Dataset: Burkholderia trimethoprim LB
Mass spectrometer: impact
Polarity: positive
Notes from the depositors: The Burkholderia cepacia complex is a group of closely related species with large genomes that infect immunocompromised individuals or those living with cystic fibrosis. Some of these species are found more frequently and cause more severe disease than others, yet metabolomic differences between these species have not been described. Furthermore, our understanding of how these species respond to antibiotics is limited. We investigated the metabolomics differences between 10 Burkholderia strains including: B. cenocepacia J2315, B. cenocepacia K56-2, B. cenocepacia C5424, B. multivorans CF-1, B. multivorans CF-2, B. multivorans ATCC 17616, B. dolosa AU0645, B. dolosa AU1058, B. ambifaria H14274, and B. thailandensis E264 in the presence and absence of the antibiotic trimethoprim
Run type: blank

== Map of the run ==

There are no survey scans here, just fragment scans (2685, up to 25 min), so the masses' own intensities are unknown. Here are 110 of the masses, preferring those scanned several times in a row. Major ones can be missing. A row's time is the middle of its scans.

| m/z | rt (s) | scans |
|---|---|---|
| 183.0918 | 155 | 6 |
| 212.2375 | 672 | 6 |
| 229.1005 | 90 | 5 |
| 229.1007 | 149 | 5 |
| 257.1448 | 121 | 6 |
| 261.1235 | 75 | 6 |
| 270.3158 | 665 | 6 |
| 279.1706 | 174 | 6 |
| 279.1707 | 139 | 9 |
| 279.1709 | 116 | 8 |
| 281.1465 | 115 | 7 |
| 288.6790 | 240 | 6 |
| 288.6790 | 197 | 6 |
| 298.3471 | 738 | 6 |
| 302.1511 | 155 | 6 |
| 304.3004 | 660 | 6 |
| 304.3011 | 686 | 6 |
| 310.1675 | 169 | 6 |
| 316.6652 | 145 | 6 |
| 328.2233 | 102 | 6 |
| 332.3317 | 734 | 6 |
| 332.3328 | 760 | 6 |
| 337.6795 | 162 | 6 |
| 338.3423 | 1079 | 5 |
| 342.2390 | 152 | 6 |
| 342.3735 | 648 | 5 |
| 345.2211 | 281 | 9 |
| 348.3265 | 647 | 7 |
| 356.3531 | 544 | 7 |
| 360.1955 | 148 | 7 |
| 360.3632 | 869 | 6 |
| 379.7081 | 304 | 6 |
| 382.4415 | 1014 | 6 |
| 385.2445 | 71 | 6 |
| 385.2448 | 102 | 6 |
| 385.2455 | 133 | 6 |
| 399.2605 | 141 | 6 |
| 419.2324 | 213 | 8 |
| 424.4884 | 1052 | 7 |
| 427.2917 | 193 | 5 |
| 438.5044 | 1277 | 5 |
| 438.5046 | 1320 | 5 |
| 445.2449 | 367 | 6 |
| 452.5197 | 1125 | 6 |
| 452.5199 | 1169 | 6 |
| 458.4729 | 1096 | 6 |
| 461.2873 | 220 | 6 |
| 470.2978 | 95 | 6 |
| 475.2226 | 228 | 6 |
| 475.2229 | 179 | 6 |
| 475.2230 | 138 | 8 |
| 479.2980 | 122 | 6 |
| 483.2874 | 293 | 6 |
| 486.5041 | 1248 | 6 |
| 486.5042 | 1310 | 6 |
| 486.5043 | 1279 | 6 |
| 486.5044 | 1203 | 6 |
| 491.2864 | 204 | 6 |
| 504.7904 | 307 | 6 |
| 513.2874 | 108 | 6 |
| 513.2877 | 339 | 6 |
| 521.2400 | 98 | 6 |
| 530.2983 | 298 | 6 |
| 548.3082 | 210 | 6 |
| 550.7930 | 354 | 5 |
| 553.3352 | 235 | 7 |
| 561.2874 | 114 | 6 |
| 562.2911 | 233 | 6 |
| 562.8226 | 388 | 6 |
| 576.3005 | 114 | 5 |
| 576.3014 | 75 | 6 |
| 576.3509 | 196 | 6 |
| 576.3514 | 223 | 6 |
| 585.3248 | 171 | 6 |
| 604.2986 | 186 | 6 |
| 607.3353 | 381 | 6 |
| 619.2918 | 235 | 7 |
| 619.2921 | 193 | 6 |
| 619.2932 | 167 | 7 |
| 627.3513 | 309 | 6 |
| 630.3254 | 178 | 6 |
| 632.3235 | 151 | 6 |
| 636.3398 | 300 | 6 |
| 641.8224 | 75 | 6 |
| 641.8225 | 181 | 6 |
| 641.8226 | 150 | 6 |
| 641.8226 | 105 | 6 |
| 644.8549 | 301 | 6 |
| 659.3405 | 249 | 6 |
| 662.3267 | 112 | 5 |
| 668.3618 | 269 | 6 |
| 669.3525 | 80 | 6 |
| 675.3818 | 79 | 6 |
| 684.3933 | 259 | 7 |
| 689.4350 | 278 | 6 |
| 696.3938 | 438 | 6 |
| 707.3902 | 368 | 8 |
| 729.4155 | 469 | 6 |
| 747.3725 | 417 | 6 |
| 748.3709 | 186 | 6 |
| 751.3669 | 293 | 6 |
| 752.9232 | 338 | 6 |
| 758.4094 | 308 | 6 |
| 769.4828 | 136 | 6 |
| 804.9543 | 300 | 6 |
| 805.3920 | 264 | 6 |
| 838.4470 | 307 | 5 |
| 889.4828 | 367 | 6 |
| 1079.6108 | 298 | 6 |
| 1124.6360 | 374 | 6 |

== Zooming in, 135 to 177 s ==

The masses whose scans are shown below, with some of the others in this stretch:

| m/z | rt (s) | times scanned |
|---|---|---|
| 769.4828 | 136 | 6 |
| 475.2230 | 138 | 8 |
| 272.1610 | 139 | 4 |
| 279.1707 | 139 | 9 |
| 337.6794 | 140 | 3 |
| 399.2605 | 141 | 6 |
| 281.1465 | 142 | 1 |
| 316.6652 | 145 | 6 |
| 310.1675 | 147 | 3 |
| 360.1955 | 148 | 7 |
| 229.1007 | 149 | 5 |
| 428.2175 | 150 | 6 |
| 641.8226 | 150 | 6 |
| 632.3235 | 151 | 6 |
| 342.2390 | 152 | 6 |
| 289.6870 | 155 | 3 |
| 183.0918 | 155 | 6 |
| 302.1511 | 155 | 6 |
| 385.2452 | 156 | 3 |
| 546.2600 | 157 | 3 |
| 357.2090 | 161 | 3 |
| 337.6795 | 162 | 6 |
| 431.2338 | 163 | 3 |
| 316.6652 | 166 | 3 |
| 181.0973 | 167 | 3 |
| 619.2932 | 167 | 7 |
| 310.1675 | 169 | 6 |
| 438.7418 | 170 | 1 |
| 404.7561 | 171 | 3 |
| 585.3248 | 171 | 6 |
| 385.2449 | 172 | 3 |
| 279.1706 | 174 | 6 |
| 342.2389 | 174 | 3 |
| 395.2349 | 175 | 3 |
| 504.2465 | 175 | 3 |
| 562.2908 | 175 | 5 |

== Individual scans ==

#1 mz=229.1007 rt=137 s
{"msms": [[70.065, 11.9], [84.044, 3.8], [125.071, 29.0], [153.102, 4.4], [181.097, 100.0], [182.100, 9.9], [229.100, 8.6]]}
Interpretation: Tentatively cyclo(methionylpropyl), CSCCC1NC(=O)C2CCCN2C1=O or a related isomer (C10H16N2O2S, [M+H]+).
Peaks:
- 70.065 = C4H8N+
- 125.071 = C6H9N2O+
- 153.102 = C8H13N2O+
- 181.097 = C9H13N2O2+
- 229.100 = precursor

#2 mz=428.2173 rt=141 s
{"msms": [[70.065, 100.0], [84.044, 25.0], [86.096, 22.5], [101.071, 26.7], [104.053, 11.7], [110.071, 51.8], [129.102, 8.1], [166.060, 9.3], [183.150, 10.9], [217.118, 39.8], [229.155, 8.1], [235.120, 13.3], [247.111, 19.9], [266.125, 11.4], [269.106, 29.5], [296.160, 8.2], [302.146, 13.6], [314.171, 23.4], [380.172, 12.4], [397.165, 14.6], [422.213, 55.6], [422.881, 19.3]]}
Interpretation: Fragments with one fitting formula: 110.071 C5H8N3+, 101.071 C4H9N2O+, 86.096 C5H12N+, 84.044 C4H6NO+, 70.065 C4H8N+.

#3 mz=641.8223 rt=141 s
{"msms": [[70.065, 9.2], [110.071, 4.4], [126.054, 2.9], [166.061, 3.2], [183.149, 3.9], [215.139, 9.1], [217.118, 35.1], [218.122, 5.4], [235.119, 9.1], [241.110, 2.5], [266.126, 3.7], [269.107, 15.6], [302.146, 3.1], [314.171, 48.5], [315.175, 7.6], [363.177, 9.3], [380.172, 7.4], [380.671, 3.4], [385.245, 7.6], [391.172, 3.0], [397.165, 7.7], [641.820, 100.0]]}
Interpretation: Fragments with one fitting formula: 110.071 C5H8N3+, 70.065 C4H8N+.

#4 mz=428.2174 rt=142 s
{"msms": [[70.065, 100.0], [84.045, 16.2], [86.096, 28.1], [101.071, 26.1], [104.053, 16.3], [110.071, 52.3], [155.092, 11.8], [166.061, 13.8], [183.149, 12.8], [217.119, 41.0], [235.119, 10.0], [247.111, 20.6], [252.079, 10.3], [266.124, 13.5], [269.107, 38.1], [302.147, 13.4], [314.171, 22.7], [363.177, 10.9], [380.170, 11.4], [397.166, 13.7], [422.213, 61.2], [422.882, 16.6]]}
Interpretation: Fragments with one fitting formula: 155.092 C6H11N4O+, 110.071 C5H8N3+, 101.071 C4H9N2O+, 86.096 C5H12N+, 84.045 C4H6NO+, 70.065 C4H8N+.

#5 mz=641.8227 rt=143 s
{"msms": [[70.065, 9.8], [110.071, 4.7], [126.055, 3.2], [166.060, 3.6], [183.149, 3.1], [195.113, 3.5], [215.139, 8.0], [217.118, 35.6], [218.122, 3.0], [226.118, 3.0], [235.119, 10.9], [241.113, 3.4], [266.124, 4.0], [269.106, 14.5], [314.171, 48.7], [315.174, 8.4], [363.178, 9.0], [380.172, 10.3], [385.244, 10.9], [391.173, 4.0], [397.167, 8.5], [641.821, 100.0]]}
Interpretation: Fragments with one fitting formula: 126.055 C6H8NO2+, 110.071 C5H8N3+, 70.065 C4H8N+.

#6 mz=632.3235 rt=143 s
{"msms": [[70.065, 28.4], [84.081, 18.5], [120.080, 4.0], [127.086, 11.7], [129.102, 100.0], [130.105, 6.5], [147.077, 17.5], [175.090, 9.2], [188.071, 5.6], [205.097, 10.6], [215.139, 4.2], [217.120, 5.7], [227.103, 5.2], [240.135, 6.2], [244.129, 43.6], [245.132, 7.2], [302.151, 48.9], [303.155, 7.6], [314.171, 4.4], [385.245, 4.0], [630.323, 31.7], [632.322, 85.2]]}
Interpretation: Tentatively CSCCC(NC(=O)C(C)N)C(=O)NC(CCCCN)C(=O)N1CCCC1C(=O)NC(Cc1c[nH]c2ccccc12)C(=O)O or a related isomer (C30H45N7O6S, [M+H]+). Class: Polypeptides.
Peaks:
- 70.065 = C4H8N+
- 84.081 = C5H10N+
- 127.086 = C6H11N2O+
- 129.102 = C6H13N2O+
- 147.077 = C5H11N2O3+
- 175.090 = C7H15N2OS+
- 205.097 = C11H13N2O2+
- 215.139 = C10H19N2O3+
- 217.120 = C10H13N6+
- 240.135 = C11H18N3O3+
- 302.151 = C16H20N3O3+
- 385.245 = C18H33N4O5+
- 632.322 = precursor

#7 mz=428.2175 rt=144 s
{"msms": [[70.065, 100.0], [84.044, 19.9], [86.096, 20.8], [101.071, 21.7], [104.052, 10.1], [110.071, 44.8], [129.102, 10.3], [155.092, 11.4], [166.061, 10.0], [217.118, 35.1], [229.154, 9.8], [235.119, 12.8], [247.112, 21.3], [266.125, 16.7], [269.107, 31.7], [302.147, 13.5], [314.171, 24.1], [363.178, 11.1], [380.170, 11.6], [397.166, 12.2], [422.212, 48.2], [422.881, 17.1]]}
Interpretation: Fragments with one fitting formula: 155.092 C6H11N4O+, 110.071 C5H8N3+, 101.071 C4H9N2O+, 86.096 C5H12N+, 84.044 C4H6NO+, 70.065 C4H8N+.

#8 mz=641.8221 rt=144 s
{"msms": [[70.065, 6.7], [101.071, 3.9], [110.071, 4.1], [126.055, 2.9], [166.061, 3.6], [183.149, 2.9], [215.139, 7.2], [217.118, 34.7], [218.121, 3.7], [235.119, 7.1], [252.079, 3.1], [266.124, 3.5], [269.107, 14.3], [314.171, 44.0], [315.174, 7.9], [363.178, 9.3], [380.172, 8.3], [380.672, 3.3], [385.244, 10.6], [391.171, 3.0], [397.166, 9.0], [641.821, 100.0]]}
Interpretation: Fragments with one fitting formula: 126.055 C6H8NO2+, 110.071 C5H8N3+, 101.071 C4H9N2O+, 70.065 C4H8N+.

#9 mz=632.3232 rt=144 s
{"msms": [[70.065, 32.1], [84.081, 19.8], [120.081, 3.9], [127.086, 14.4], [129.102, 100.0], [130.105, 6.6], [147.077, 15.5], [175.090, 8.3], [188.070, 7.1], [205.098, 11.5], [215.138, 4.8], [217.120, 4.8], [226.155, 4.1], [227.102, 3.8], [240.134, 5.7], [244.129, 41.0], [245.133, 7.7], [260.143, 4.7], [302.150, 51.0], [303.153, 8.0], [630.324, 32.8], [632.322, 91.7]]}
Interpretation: Tentatively CSCCC(NC(=O)C(C)N)C(=O)NC(CCCCN)C(=O)N1CCCC1C(=O)NC(Cc1c[nH]c2ccccc12)C(=O)O or a related isomer (C30H45N7O6S, [M+H]+). Class: Polypeptides.
Peaks:
- 70.065 = C4H8N+
- 84.081 = C5H10N+
- 127.086 = C6H11N2O+
- 129.102 = C6H13N2O+
- 147.077 = C5H11N2O3+
- 175.090 = C7H15N2OS+
- 205.098 = C11H13N2O2+
- 215.138 = C10H19N2O3+
- 217.120 = C10H13N6+
- 226.155 = C11H20N3O2+
- 240.134 = C11H18N3O3+
- 244.129 = C10H18N3O4+
- 632.322 = precursor

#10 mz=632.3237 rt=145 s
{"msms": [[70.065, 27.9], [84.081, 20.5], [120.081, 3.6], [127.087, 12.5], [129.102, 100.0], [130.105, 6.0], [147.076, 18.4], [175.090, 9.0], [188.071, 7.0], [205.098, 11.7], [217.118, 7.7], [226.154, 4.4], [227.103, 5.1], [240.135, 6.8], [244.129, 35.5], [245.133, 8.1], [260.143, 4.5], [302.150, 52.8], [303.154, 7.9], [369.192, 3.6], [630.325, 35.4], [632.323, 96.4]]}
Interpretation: Tentatively CSCCC(NC(=O)C(C)N)C(=O)NC(CCCCN)C(=O)N1CCCC1C(=O)NC(Cc1c[nH]c2ccccc12)C(=O)O or a related isomer (C30H45N7O6S, [M+H]+). Class: Polypeptides.
Peaks:
- 70.065 = C4H8N+
- 84.081 = C5H10N+
- 127.087 = C6H11N2O+
- 129.102 = C6H13N2O+
- 147.076 = C5H11N2O3+
- 175.090 = C7H15N2OS+
- 205.098 = C11H13N2O2+
- 217.118 = C9H17N2O4+
- 226.154 = C11H20N3O2+
- 240.135 = C11H18N3O3+
- 244.129 = C10H18N3O4+
- 632.323 = precursor

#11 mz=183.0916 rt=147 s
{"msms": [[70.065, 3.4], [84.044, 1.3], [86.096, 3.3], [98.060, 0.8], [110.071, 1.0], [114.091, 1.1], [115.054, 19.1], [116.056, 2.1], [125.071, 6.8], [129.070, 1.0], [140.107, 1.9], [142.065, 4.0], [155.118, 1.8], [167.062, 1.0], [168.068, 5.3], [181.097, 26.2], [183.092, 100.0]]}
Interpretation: Harman, Cc1nccc2c1[nH]c1ccccc12; C12H10N2, [M+H]+. No standard was run.

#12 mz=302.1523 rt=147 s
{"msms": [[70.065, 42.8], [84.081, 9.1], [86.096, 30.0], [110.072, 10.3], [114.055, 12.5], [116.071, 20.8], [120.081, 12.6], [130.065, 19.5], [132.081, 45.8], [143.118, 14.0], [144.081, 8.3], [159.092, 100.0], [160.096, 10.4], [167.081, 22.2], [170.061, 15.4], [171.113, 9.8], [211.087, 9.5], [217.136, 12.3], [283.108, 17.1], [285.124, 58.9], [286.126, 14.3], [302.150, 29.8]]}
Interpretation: Ion C16H20N3O3+, likely [M+H]+ of C16H19N3O3; structure open.
Peaks:
- 70.065 = C4H8N+
- 84.081 = C5H10N+
- 86.096 = C5H12N+
- 110.072 = C5H8N3+
- 114.055 = C5H8NO2+
- 116.071 = C5H10NO2+
- 130.065 = C9H8N+
- 132.081 = C9H10N+
- 143.118 = C7H15N2O+
- 144.081 = C10H10N+
- 159.092 = C10H11N2+
- 167.081 = C8H11N2O2+
- 170.061 = C11H8NO+
- 171.113 = C8H15N2O2+
- 211.087 = C13H11N2O+
- 285.124 = C16H17N2O3+
- 302.150 = precursor

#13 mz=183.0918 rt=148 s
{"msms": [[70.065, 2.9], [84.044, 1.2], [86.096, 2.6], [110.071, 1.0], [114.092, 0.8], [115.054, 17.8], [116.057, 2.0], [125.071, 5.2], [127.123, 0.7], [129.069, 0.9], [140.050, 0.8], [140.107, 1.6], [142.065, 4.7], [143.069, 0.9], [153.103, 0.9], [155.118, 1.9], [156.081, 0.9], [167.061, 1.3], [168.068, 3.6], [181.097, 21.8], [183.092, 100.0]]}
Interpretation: Harman, Cc1nccc2c1[nH]c1ccccc12; C12H10N2, [M+H]+. No standard was run.

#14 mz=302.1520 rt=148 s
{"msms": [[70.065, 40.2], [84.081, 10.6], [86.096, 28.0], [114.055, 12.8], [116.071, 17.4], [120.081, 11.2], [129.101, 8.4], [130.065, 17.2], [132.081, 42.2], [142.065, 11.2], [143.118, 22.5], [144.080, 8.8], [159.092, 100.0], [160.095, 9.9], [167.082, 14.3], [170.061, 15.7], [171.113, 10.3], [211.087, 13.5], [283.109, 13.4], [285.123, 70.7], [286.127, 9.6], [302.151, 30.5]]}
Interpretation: Ion C16H20N3O3+, likely [M+H]+ of C16H19N3O3; structure open.
Peaks:
- 70.065 = C4H8N+
- 84.081 = C5H10N+
- 86.096 = C5H12N+
- 114.055 = C5H8NO2+
- 116.071 = C5H10NO2+
- 129.101 = C6H13N2O+
- 130.065 = C9H8N+
- 132.081 = C9H10N+
- 142.065 = C10H8N+
- 143.118 = C7H15N2O+
- 144.080 = C10H10N+
- 159.092 = C10H11N2+
- 167.082 = C8H11N2O2+
- 170.061 = C11H8NO+
- 171.113 = C8H15N2O2+
- 211.087 = C13H11N2O+
- 285.123 = C16H17N2O3+
- 302.151 = precursor

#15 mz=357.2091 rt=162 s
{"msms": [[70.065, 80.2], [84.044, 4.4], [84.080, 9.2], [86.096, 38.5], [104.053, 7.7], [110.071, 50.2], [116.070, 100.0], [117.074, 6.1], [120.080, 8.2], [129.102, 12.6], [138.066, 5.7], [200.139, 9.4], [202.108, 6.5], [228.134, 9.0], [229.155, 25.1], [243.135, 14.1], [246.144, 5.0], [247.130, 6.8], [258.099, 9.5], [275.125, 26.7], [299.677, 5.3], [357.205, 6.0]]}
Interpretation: Fragments with one fitting formula: 138.066 C6H8N3O+, 129.102 C6H13N2O+, 116.070 C5H10NO2+, 110.071 C5H8N3+, 86.096 C5H12N+, 84.080 C5H10N+, 70.065 C4H8N+.

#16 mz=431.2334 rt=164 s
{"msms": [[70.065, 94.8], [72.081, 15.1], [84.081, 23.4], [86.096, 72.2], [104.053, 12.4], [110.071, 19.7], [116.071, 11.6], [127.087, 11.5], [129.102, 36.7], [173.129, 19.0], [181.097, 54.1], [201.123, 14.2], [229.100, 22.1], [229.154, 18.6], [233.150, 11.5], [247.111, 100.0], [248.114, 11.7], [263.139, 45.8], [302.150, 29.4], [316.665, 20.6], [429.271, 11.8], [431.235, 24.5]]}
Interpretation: Ion C19H35N4O5S+, likely [M+H]+ of C19H34N4O5S; structure open. Class: Polypeptides. A better scan would help confirm this.
Peaks:
- 70.065 = C4H8N+
- 72.081 = C4H10N+
- 84.081 = C5H10N+
- 86.096 = C5H12N+
- 104.053 = C4H10NS+
- 110.071 = C5H8N3+
- 116.071 = C5H10NO2+
- 127.087 = C6H11N2O+
- 129.102 = C6H13N2O+
- 173.129 = C8H17N2O2+
- 181.097 = C9H13N2O2+
- 201.123 = C9H17N2O3+
- 229.154 = C11H21N2O3+
- 233.150 = C10H21N2O4+
- 247.111 = C10H19N2O3S+
- 263.139 = C14H19N2O3+
- 302.150 = C16H20N3O3+
- 431.235 = precursor

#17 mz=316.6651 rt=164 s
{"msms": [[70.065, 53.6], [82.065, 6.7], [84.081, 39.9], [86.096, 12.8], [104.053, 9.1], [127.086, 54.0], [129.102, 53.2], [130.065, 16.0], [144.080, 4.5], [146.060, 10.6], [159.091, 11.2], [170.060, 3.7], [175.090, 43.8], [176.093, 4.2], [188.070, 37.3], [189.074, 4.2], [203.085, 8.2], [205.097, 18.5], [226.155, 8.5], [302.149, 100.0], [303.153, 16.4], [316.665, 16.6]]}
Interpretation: Fragments with one fitting formula: 86.096 C5H12N+, 84.081 C5H10N+, 82.065 C5H8N+, 70.065 C4H8N+.

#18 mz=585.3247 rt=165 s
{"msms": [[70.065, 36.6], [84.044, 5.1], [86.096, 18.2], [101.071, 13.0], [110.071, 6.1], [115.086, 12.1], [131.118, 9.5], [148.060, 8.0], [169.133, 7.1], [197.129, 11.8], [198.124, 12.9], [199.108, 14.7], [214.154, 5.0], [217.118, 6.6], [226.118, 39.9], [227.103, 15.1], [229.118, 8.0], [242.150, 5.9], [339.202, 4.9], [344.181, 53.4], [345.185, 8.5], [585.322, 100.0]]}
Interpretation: Tentatively CC(C)CC(NC(=O)C(CCC(N)=O)NC(=O)C1CCCN1C(=O)C(N)C(C)C)C(=O)NC(CCC(=O)O)C(=O)O or a related isomer (C26H44N6O9, [M+H]+). Class: Polypeptides.
Peaks:
- 70.065 = C4H8N+
- 84.044 = C4H6NO+
- 86.096 = C5H12N+
- 101.071 = C4H9N2O+
- 110.071 = C5H8N3+
- 115.086 = C5H11N2O+
- 131.118 = C6H15N2O+
- 148.060 = C5H10NO4+
- 169.133 = C9H17N2O+
- 197.129 = C10H17N2O2+
- 198.124 = C9H16N3O2+
- 199.108 = C9H15N2O3+
- 214.154 = C10H20N3O2+
- 217.118 = C9H17N2O4+
- 226.118 = C10H16N3O3+
- 227.103 = C10H15N2O4+
- 229.118 = C10H17N2O4+
- 242.150 = C11H20N3O3+
- 344.181 = C15H26N3O6+
- 585.322 = precursor
Possible structures for C26H44N6O9 [M+H]+ (probability):
- CC(C)CC(NC(=O)C(CCC(N)=O)NC(=O)C1CCCN1C(=O)C(N)C(C)C)C(=O)NC(CCC(=O)O)C(=O)O 13%
- none of these 87%

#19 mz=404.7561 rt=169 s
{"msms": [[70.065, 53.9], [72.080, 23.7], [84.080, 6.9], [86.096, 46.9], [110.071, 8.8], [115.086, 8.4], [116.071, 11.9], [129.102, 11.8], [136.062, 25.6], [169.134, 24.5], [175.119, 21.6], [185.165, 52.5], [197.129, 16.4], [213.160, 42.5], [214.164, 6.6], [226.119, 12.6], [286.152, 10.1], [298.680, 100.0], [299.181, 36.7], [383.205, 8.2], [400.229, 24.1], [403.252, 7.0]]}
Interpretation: Fragments with one fitting formula: 169.134 C9H17N2O+, 136.062 C5H6N5+, 129.102 C6H13N2O+, 116.071 C5H10NO2+, 115.086 C5H11N2O+, 110.071 C5H8N3+, 86.096 C5H12N+, 84.080 C5H10N+, 72.080 C4H10N+, 70.065 C4H8N+.

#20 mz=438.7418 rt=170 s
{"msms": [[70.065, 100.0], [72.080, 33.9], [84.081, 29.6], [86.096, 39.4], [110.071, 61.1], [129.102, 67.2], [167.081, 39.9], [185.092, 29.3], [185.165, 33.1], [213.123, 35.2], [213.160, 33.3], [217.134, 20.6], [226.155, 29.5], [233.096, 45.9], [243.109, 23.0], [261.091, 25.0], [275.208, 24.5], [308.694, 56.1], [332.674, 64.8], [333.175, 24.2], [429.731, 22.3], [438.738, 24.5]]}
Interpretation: Fragments with one fitting formula: 167.081 C8H11N2O2+, 129.102 C6H13N2O+, 110.071 C5H8N3+, 86.096 C5H12N+, 84.081 C5H10N+, 72.080 C4H10N+, 70.065 C4H8N+.

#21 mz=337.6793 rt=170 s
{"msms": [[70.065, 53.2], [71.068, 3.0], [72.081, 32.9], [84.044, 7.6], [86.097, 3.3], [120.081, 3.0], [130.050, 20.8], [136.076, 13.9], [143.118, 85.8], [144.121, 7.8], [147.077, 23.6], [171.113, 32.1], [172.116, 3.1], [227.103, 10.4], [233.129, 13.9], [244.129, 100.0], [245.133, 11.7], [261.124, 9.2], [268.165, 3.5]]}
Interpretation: Fragments with one fitting formula: 136.076 C8H10NO+, 130.050 C5H8NO3+, 84.044 C4H6NO+, 72.081 C4H10N+, 70.065 C4H8N+.

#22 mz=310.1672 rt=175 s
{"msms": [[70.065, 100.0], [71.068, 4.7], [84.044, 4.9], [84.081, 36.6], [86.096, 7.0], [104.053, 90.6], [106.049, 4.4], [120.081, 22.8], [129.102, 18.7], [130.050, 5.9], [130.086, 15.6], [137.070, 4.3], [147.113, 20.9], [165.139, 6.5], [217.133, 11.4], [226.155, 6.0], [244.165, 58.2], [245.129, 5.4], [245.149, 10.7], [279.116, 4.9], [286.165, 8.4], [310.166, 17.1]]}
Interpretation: Fragments with one fitting formula: 165.139 C10H17N2+, 130.086 C6H12NO2+, 129.102 C6H13N2O+, 86.096 C5H12N+, 84.081 C5H10N+, 70.065 C4H8N+.

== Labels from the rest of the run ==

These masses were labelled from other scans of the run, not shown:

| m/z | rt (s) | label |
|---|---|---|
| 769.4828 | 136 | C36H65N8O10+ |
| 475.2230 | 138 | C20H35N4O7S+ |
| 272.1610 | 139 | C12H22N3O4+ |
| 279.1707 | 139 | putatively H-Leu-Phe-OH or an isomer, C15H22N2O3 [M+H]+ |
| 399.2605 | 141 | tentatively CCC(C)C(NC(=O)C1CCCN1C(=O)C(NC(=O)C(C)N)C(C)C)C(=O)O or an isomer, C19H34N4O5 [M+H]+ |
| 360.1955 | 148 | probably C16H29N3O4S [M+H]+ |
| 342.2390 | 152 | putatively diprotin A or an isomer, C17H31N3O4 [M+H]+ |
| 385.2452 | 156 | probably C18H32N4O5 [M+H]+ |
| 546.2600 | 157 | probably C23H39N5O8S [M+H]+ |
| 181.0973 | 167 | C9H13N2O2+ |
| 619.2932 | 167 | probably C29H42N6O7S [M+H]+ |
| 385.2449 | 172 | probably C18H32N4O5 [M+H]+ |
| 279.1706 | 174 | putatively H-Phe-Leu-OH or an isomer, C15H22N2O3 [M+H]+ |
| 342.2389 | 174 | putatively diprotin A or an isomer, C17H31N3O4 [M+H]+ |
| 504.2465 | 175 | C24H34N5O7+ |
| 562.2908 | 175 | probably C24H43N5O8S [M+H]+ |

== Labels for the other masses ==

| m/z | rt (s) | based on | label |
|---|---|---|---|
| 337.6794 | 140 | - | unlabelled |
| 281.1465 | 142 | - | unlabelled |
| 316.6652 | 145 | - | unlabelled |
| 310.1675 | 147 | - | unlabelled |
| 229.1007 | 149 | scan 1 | tentatively cyclo(methionylpropyl) or an isomer, C10H16N2O2S [M+H]+ |
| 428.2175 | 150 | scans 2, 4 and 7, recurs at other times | unlabelled (perhaps background, or a peak's tail) |
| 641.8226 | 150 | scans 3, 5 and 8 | unlabelled |
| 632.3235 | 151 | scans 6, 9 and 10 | tentatively CSCCC(NC(=O)C(C)N)C(=O)NC(CCCCN)C(=O)N1CCCC1C(=O)NC(Cc1c[nH]c2ccccc12)C(=O)O or an isomer, C30H45N7O6S [M+H]+ |
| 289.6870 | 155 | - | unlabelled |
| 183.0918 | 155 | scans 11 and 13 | likely Harman, C12H10N2 [M+H]+ |
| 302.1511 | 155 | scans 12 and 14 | probably C16H19N3O3 [M+H]+ |
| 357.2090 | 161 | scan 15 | unlabelled |
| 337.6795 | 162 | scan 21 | unlabelled |
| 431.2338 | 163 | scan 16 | probably C19H34N4O5S [M+H]+ |
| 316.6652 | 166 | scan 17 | unlabelled |
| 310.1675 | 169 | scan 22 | unlabelled |
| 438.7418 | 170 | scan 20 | unlabelled |
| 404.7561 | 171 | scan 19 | unlabelled |
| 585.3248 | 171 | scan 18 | tentatively CC(C)CC(NC(=O)C(CCC(N)=O)NC(=O)C1CCCN1C(=O)C(N)C(C)C)C(=O)NC(CCC(=O)O)C(=O)O or an isomer, C26H44N6O9 [M+H]+ |
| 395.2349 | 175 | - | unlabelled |